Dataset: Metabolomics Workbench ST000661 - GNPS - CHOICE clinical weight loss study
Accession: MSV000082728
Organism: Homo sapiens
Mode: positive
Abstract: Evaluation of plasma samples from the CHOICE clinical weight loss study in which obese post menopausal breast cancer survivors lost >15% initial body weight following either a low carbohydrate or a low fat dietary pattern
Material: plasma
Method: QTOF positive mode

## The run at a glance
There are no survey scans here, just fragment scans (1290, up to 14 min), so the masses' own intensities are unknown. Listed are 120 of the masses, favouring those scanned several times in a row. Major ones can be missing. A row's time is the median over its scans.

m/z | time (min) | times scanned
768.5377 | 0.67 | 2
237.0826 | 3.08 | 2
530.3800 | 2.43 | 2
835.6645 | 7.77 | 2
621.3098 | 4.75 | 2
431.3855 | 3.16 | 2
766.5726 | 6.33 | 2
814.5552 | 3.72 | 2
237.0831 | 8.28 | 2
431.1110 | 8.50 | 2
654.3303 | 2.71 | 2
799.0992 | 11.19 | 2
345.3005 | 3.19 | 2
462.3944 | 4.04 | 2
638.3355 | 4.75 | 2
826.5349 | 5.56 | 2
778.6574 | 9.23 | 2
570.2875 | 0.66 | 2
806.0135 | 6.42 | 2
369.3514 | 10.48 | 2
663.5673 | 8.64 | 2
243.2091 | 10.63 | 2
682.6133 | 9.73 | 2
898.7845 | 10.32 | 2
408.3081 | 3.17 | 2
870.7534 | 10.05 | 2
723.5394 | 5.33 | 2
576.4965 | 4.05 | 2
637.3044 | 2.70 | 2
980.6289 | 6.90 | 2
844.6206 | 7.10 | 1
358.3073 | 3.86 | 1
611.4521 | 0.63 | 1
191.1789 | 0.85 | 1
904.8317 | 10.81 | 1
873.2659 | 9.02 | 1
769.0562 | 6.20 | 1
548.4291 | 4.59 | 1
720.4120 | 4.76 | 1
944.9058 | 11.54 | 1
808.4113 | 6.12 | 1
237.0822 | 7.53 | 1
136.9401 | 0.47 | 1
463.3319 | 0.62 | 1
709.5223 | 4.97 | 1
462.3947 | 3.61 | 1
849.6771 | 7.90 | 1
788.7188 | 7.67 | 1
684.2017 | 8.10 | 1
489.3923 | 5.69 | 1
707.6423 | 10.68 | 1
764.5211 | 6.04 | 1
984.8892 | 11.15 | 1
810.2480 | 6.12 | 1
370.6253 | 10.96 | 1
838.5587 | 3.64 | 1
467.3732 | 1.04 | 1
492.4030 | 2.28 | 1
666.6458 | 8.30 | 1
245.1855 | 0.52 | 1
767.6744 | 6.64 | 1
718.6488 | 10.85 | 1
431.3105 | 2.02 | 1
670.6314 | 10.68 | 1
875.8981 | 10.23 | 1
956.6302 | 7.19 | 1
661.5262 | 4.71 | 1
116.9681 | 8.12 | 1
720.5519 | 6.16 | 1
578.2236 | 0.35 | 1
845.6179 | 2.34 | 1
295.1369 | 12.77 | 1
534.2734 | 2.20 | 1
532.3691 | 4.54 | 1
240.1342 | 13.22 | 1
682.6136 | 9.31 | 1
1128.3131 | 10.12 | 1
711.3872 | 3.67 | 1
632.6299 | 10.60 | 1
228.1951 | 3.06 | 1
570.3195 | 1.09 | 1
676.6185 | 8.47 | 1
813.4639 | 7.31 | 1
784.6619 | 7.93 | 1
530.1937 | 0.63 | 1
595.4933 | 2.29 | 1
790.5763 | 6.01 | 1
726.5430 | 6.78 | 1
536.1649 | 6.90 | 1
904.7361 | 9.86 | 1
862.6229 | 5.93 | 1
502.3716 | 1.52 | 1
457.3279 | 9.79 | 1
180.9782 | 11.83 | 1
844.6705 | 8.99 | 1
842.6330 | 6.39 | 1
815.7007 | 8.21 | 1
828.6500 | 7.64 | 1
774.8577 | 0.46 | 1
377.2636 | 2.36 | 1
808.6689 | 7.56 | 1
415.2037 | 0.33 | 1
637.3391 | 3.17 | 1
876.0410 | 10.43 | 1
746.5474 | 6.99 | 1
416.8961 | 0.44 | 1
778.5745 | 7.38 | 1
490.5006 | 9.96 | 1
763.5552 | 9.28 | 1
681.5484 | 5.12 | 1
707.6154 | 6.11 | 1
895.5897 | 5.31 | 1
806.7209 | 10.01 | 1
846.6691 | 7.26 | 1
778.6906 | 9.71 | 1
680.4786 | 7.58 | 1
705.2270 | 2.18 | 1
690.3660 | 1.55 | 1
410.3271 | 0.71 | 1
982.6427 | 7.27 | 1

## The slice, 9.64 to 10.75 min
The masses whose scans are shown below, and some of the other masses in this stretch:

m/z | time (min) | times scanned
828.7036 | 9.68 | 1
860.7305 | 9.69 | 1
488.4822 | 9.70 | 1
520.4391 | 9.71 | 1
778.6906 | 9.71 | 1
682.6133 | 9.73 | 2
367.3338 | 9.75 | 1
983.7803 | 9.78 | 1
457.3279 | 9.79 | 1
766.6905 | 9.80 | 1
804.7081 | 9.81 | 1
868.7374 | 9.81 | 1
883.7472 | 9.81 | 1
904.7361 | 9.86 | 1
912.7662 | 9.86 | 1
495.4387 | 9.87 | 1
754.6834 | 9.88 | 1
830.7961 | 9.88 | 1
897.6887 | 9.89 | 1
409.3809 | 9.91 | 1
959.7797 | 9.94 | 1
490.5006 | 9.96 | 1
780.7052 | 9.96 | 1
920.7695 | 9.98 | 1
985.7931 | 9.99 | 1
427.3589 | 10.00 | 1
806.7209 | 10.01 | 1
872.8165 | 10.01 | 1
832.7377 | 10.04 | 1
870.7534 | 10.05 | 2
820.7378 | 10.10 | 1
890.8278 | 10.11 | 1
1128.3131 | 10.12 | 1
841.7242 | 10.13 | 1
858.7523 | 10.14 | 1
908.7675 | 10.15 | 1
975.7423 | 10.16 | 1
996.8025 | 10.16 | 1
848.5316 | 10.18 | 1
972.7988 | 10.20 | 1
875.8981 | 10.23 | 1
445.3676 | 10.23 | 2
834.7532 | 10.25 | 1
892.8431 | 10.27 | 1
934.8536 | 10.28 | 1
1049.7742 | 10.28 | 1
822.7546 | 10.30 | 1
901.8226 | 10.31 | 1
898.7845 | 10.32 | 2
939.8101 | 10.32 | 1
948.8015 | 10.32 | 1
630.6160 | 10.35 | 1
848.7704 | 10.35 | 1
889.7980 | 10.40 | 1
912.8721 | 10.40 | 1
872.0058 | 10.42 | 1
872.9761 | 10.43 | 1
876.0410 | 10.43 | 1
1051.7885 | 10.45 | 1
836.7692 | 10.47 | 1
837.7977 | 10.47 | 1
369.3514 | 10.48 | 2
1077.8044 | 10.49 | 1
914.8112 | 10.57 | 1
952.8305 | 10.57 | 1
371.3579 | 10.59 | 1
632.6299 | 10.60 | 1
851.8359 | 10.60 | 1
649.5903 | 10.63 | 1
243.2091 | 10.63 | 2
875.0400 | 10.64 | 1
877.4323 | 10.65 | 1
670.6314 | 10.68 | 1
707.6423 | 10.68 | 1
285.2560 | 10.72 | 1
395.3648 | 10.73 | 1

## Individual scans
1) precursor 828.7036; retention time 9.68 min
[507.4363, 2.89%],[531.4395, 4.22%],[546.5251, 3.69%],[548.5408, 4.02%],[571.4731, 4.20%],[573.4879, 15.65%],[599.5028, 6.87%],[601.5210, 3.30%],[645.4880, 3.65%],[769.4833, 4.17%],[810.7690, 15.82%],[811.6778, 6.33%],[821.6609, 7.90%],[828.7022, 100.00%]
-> Tentative composition C52H94NO6+.
Peak assignments:
m/z 828.7022 C52H94NO6+ precursor
m/z 811.6778 C52H91O6+ (NH3 lost)
m/z 601.5210 C39H69O4+
m/z 599.5028 C39H67O4+
m/z 573.4879 C37H65O4+
m/z 571.4731 C37H63O4+
m/z 548.5408 C36H70NO2+
m/z 546.5251 C36H68NO2+
m/z 531.4395 C34H59O4+

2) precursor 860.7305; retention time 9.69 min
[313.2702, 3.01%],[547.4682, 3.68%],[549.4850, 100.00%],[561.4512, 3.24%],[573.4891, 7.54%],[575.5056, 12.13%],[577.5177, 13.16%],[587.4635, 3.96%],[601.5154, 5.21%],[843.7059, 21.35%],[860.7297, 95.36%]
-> Ion C53H98NO7+, likely [M+NH4]+ of C53H94O7; structure open.
Peak assignments:
m/z 860.7297 C53H98NO7+ precursor
m/z 843.7059 C53H95O7+ (NH3 lost)
m/z 577.5177 C37H69O4+
m/z 575.5056 C37H67O4+
m/z 573.4891 C37H65O4+
m/z 549.4850 C35H65O4+

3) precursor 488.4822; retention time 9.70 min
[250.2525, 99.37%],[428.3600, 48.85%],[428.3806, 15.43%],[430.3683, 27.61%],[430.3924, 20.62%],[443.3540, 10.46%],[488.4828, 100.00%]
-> Tentative composition C33H62NO+.

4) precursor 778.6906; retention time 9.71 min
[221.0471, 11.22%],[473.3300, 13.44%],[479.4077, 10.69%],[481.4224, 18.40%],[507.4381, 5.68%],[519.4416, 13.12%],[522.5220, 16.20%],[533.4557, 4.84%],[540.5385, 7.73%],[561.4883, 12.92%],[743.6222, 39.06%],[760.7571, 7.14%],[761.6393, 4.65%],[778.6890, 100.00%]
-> Composition C48H92NO6+; not identified further.

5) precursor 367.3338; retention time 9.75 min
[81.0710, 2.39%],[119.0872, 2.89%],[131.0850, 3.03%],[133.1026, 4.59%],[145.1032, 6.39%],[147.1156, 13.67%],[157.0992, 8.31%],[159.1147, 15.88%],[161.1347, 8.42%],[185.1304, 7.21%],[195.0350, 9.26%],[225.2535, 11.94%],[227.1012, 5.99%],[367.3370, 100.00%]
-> Tentative composition C27H43+. A better scan would help confirm this.

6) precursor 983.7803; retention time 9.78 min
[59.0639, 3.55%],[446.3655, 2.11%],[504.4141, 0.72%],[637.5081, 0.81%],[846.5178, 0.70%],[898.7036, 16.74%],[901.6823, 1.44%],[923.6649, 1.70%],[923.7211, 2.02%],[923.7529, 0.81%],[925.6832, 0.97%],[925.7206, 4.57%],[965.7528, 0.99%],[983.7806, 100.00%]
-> Tentative composition C63H103N2O6+. This ion alone may not settle the call.
Peak assignments:
m/z 983.7806 C63H103N2O6+ precursor
m/z 923.7529 C62H99O5+ (CH4N2O lost)
m/z 923.7211 C60H95N2O5+ (C3H8O lost)
m/z 637.5081 C44H65N2O+
m/z 446.3655 C31H46N2+•

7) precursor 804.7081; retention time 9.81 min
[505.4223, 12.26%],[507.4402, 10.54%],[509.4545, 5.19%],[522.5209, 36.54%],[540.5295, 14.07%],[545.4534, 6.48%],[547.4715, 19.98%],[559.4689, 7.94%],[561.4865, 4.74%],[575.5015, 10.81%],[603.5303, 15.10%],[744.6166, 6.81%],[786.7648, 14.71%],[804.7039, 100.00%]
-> Lipid: TG 47:3 (C50H90O6, [M+NH4]+). Sum composition; the individual chains are not resolved.
Peak assignments:
m/z 804.7039 C50H94NO6+ precursor
m/z 575.5015 C37H67O4+
m/z 561.4865 C36H65O4+
m/z 559.4689 C36H63O4+
m/z 547.4715 C35H63O4+
m/z 545.4534 C35H61O4+
m/z 509.4545 C32H61O4+
m/z 507.4402 C32H59O4+
m/z 505.4223 C32H57O4+

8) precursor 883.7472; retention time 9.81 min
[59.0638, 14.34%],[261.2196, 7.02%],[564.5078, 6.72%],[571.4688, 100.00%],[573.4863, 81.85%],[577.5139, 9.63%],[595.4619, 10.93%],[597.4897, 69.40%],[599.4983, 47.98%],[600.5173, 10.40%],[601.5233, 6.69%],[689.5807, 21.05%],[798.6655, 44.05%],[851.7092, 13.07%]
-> Tentative composition C55H99N2O6+. This ion alone may not settle the call.
Peak assignments:
m/z 689.5807 C42H77N2O5+ (C13H22O lost)
m/z 600.5173 C35H70NO6+
m/z 599.4983 C34H67N2O6+
m/z 597.4897 C39H65O4+
m/z 595.4619 C38H61NO4+•
m/z 577.5139 C32H69N2O6+
m/z 571.4688 C32H63N2O6+

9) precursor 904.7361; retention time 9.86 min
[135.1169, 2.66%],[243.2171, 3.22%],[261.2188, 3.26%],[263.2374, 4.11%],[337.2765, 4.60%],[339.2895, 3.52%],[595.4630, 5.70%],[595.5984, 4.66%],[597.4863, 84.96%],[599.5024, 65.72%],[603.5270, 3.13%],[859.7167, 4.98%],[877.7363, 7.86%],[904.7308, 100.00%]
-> No formula scored well. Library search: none. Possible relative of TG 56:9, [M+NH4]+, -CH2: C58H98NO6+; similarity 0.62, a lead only.

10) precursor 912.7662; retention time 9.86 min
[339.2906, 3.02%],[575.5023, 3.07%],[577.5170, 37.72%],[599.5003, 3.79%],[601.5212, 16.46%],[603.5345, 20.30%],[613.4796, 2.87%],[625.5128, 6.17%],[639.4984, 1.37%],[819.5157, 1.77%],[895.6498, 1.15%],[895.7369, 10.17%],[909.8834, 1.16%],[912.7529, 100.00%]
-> Tentative composition C57H102NO7+.
Peak assignments:
m/z 895.7369 C57H99O7+ (NH3 lost)
m/z 613.4796 C39H65O5+
m/z 603.5345 C39H71O4+
m/z 601.5212 C39H69O4+
m/z 599.5003 C39H67O4+
m/z 577.5170 C37H69O4+
m/z 575.5023 C37H67O4+
m/z 339.2906 C21H39O3+

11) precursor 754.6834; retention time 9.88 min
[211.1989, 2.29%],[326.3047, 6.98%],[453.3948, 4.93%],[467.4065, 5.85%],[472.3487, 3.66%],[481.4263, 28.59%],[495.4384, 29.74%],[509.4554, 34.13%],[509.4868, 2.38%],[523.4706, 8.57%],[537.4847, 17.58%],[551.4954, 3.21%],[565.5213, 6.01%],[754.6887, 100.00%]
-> Tentative formulas, best first: C46H93NO4P+, score 0.28. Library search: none.

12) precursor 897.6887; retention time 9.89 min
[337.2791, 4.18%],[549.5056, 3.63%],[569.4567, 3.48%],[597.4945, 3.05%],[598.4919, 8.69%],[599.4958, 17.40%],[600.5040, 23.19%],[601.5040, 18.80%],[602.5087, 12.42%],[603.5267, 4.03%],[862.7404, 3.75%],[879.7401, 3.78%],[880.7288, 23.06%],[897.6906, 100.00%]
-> Tentative composition C57H94NaO6+. This ion alone may not settle the call.

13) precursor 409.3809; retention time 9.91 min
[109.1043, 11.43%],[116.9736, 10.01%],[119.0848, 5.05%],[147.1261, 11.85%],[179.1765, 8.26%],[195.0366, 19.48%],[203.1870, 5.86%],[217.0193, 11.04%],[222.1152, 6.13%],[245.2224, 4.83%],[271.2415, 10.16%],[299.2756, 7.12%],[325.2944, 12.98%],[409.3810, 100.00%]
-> Tentative composition C30H49+. A better scan would help confirm this.

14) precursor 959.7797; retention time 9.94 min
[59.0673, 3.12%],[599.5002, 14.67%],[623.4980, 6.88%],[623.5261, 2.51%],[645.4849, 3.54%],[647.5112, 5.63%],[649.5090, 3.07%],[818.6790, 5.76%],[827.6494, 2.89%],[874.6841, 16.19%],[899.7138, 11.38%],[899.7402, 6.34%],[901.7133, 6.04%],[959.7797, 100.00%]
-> Tentative composition C61H103N2O6+. This ion alone may not settle the call.
Peak assignments:
m/z 959.7797 C61H103N2O6+ precursor
m/z 901.7133 C58H95NO6+•
m/z 899.7402 C59H97NO5+•
m/z 899.7138 C59H95O6+ (C2H8N2 lost)
m/z 874.6841 C55H90N2O6+•
m/z 818.6790 C54H90O5+•
m/z 649.5090 C42H67NO4+•
m/z 623.5261 C38H71O6+
m/z 623.4980 C36H67N2O6+

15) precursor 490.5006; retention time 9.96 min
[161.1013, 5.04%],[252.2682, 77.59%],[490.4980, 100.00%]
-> Tentative composition C33H64NO+. A better scan would help confirm this.
Peak assignments:
m/z 490.4980 C33H64NO+ precursor
m/z 252.2682 C17H34N+

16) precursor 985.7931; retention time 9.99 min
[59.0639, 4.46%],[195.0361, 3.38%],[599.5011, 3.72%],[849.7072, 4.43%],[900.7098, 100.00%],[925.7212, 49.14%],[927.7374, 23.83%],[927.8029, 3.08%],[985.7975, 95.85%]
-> Tentative composition C63H105N2O6+. This ion alone may not settle the call.
Peak assignments:
m/z 985.7975 C63H105N2O6+ precursor
m/z 900.7098 C58H94NO6+ (C5H11N lost)

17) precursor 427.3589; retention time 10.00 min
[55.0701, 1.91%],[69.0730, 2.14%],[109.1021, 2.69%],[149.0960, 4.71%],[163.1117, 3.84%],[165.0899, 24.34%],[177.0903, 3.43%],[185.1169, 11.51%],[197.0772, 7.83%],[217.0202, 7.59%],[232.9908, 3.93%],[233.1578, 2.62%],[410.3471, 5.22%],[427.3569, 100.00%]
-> Composition C29H47O2+; not identified further. A better scan would help confirm this.

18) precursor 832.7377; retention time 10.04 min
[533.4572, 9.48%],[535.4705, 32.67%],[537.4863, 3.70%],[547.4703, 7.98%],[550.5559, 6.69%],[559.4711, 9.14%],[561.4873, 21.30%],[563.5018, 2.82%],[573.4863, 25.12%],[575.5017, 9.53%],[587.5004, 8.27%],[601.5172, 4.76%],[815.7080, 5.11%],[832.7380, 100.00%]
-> Composition C52H98NO6+; not identified further.
Peak assignments:
m/z 832.7380 C52H98NO6+ precursor
m/z 815.7080 C52H95O6+ (NH3 lost)
m/z 601.5172 C39H69O4+
m/z 587.5004 C38H67O4+
m/z 575.5017 C37H67O4+
m/z 573.4863 C37H65O4+
m/z 563.5018 C36H67O4+
m/z 561.4873 C36H65O4+
m/z 559.4711 C36H63O4+
m/z 550.5559 C36H72NO2+
m/z 547.4703 C35H63O4+
m/z 537.4863 C34H65O4+
m/z 535.4705 C34H63O4+
m/z 533.4572 C34H61O4+

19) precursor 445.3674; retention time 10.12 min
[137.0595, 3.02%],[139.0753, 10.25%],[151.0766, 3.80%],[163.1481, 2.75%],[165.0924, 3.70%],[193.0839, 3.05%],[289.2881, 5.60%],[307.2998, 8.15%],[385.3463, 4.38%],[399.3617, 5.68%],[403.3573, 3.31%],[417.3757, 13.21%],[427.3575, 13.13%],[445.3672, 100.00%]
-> Composition C29H49O3+; not identified further.
Peak assignments:
m/z 445.3672 C29H49O3+ precursor
m/z 427.3575 C29H47O2+ (H2O lost)
m/z 403.3573 C27H47O2+ (C2H2O lost)
m/z 399.3617 C28H47O+ (CH2O2 lost)
m/z 385.3463 C27H45O+ (C2H4O2 lost)
m/z 307.2998 C21H39O+ (C8H10O2 lost)
m/z 289.2881 C21H37+ (C8H12O3 lost)
m/z 163.1481 C12H19+
m/z 139.0753 C8H11O2+
m/z 137.0595 C8H9O2+

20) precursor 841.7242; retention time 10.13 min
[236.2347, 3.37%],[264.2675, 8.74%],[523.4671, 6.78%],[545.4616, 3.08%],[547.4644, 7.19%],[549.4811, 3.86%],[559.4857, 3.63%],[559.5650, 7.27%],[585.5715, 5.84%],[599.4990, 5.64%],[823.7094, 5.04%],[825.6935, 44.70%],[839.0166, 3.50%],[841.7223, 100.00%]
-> Tentative composition C54H97O6+. A better scan would help confirm this.

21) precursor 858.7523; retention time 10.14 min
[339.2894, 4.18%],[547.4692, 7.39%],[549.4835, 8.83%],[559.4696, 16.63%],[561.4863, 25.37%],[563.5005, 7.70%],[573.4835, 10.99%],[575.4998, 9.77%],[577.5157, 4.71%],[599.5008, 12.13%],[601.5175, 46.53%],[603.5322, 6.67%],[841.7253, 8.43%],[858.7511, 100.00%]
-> Level 3: TG 51:4 | C54H96O6 | [M+NH4]+.
Peak assignments:
m/z 858.7511 C54H100NO6+ precursor
m/z 841.7253 C54H97O6+ (NH3 lost)
m/z 603.5322 C39H71O4+
m/z 601.5175 C39H69O4+
m/z 599.5008 C39H67O4+
m/z 577.5157 C37H69O4+
m/z 563.5005 C36H67O4+
m/z 561.4863 C36H65O4+
m/z 559.4696 C36H63O4+
m/z 547.4692 C35H63O4+
m/z 339.2894 C21H39O3+

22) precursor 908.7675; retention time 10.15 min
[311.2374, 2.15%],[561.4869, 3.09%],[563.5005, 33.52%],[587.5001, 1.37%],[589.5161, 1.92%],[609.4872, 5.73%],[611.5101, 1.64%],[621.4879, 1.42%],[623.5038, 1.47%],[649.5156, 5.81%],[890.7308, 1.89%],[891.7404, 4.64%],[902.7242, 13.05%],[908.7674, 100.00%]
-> [M+NH4]+ of TG 55:7, C58H98O6 (rule-based lipid annotation).
Peak assignments:
m/z 908.7674 C58H102NO6+ precursor
m/z 891.7404 C58H99O6+ (NH3 lost)
m/z 649.5156 C43H69O4+
m/z 623.5038 C41H67O4+
m/z 621.4879 C41H65O4+
m/z 609.4872 C40H65O4+
m/z 589.5161 C38H69O4+
m/z 587.5001 C38H67O4+
m/z 563.5005 C36H67O4+
m/z 561.4869 C36H65O4+
m/z 311.2374 C22H31O+

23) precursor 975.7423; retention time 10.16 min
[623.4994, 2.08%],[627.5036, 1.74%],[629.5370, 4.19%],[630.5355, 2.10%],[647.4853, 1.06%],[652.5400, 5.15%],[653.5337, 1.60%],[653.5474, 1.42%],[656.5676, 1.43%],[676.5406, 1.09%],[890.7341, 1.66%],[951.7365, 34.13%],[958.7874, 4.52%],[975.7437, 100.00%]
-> Composition C63H100NaO6+; not identified further. This ion alone may not settle the call.

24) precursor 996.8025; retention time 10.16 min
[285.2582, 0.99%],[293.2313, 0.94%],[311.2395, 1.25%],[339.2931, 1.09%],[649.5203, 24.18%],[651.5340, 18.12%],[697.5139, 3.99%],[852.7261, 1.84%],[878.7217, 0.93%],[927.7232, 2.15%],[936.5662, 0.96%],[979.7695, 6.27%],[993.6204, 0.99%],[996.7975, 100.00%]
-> Lipid: TG 62:12 (C65H102O6, [M+NH4]+).
Peak assignments:
m/z 996.7975 C65H106NO6+ precursor
m/z 979.7695 C65H103O6+ (NH3 lost)
m/z 852.7261 C58H94NO3+ (C7H12O3 lost)
m/z 651.5340 C43H71O4+
m/z 649.5203 C43H69O4+
m/z 285.2582 C21H33+

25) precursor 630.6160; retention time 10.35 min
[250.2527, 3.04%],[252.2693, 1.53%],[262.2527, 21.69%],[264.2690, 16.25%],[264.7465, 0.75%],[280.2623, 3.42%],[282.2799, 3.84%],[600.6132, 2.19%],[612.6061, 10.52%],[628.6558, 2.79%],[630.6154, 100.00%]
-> [M+H-H2O]+ of Cer 42:2;O2, C42H81NO3 (rule-based lipid annotation).
Peak assignments:
m/z 630.6154 C42H80NO2+ precursor
m/z 612.6061 C42H78NO+ (H2O lost)
m/z 282.2799 C18H36NO+
m/z 280.2623 C18H34NO+
m/z 264.2690 C18H34N+
m/z 262.2527 C18H32N+
m/z 252.2693 C17H34N+
m/z 250.2527 C17H32N+

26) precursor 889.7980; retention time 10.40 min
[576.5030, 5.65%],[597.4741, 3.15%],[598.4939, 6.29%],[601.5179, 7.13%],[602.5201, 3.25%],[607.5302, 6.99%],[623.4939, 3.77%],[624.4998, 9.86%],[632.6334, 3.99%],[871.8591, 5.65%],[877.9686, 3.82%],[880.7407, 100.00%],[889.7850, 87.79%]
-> Tentative composition C55H105N2O6+. This ion alone may not settle the call.

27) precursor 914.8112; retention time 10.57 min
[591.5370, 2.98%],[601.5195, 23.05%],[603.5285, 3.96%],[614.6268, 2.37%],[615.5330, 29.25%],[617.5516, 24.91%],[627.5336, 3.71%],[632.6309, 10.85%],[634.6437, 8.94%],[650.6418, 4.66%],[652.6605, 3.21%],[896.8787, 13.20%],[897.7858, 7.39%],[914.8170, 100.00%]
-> Composition C58H108NO6+; not identified further.
Peak assignments:
m/z 914.8170 C58H108NO6+ precursor
m/z 897.7858 C58H105O6+ (NH3 lost)
m/z 652.6605 C42H86NO3+
m/z 650.6418 C42H84NO3+
m/z 634.6437 C46H82+•
m/z 632.6309 C42H82NO2+
m/z 627.5336 C41H71O4+
m/z 617.5516 C40H73O4+
m/z 615.5330 C40H71O4+
m/z 614.6268 C42H80NO+
m/z 601.5195 C39H69O4+
m/z 591.5370 C38H71O4+

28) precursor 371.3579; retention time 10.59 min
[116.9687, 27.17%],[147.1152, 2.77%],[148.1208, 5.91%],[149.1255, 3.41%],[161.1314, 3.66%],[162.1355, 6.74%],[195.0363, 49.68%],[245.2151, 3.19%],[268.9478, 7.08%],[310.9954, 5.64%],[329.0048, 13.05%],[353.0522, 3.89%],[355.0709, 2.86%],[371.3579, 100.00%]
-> Tentative composition C27H45+. What was isolated is the M+2 isotope of that ion.

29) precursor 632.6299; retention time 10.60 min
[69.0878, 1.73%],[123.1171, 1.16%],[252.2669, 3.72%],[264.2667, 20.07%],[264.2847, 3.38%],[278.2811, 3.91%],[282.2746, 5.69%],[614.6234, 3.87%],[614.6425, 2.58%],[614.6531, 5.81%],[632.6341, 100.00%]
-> Tentative composition C42H82NO2+. A better scan would help confirm this.

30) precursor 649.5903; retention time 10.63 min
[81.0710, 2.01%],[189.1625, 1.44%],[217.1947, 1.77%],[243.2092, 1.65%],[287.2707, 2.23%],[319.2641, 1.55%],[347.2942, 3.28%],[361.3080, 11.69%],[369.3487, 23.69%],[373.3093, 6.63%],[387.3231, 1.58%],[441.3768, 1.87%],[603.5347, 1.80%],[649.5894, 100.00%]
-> Tentative composition C45H77O2+. A better scan would help confirm this.

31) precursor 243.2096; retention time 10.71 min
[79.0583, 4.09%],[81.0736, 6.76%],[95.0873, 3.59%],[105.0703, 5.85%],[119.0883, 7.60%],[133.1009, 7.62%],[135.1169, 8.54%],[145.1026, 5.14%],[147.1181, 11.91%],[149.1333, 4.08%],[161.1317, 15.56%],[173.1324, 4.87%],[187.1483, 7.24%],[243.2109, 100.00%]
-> Tentative composition C18H27+. A better scan would help confirm this.
Peak assignments:
m/z 243.2109 C18H27+ precursor
m/z 187.1483 C14H19+ (C4H8 lost)
m/z 173.1324 C13H17+ (C5H10 lost)
m/z 161.1317 C12H17+ (C6H10 lost)
m/z 149.1333 C11H17+ (C7H10 lost)
m/z 135.1169 C10H15+ (C8H12 lost)
m/z 133.1009 C10H13+ (C8H14 lost)
m/z 105.0703 C8H9+ (C10H18 lost)

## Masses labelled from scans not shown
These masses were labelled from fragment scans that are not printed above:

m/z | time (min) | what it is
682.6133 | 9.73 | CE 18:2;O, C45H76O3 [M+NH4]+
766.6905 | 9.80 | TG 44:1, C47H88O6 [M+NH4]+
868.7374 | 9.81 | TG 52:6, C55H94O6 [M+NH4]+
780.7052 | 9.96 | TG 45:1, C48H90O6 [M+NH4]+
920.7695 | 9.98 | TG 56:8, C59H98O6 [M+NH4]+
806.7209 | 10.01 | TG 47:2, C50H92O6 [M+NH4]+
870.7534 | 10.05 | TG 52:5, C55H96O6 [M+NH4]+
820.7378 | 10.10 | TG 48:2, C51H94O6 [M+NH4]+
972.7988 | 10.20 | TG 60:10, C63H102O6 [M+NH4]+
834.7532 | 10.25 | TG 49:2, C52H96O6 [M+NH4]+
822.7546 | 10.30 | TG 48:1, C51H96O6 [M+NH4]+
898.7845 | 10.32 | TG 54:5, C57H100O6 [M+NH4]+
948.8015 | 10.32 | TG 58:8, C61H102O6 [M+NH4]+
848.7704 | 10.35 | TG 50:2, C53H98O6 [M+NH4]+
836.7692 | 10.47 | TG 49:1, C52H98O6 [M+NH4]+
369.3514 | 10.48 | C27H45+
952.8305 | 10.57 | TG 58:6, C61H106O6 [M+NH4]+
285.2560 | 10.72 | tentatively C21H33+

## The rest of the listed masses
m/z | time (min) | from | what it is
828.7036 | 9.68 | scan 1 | tentatively C52H94NO6+
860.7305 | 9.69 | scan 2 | probably C53H94O7 [M+NH4]+
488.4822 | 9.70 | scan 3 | tentatively C33H62NO+
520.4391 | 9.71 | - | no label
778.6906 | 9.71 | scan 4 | probably C48H92NO6+
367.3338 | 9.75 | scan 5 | tentatively C27H43+
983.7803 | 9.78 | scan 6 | tentatively C63H103N2O6+
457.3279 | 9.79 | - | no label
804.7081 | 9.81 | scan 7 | TG 47:3, C50H90O6 [M+NH4]+
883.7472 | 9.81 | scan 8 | tentatively C55H99N2O6+
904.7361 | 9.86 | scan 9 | no label
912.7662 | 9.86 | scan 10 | tentatively C57H102NO7+
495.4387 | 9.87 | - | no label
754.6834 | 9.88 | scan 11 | no label
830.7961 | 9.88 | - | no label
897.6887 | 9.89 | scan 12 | tentatively C57H94NaO6+
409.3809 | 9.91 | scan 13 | tentatively C30H49+
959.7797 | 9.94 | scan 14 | tentatively C61H103N2O6+
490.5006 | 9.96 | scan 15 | tentatively C33H64NO+
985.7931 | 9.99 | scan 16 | tentatively C63H105N2O6+
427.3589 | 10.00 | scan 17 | probably C29H47O2+
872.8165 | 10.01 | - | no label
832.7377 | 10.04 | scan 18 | C52H98NO6+
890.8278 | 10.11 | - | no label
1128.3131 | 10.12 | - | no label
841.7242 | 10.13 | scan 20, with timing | probably [M+H]+ of the molecule that gives 858.7523 (TG 51:4)
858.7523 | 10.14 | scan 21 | TG 51:4, C54H96O6 [M+NH4]+
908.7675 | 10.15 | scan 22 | TG 55:7, C58H98O6 [M+NH4]+
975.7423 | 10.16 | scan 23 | probably C63H100NaO6+
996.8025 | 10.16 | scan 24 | TG 62:12, C65H102O6 [M+NH4]+
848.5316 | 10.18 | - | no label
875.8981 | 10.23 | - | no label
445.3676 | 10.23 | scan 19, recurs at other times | C29H49O3+ (perhaps background, or a peak's tail)
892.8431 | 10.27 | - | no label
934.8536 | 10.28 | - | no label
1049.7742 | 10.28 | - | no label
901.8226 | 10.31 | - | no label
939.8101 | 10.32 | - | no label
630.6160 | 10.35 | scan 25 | Cer 42:2;O2, C42H81NO3 [M+H-H2O]+
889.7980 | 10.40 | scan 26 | tentatively C55H105N2O6+
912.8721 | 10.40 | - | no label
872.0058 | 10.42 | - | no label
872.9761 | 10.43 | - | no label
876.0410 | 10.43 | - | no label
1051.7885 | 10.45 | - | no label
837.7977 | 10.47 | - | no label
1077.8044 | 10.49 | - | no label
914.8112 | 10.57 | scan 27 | C58H108NO6+
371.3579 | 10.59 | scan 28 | perhaps an isotope peak of C27H45+
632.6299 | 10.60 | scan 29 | tentatively C42H82NO2+
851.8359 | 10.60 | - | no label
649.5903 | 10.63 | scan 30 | tentatively C45H77O2+
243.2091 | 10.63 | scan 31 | tentatively C18H27+
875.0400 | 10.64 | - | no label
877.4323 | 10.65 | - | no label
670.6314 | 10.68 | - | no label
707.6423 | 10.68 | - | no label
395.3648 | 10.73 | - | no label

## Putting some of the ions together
- At 10.14 min, 2 masses probably come from one molecule, TG 51:4 (C54H96O6): 858.7523 [M+NH4]+ and 841.7242 [M+H]+.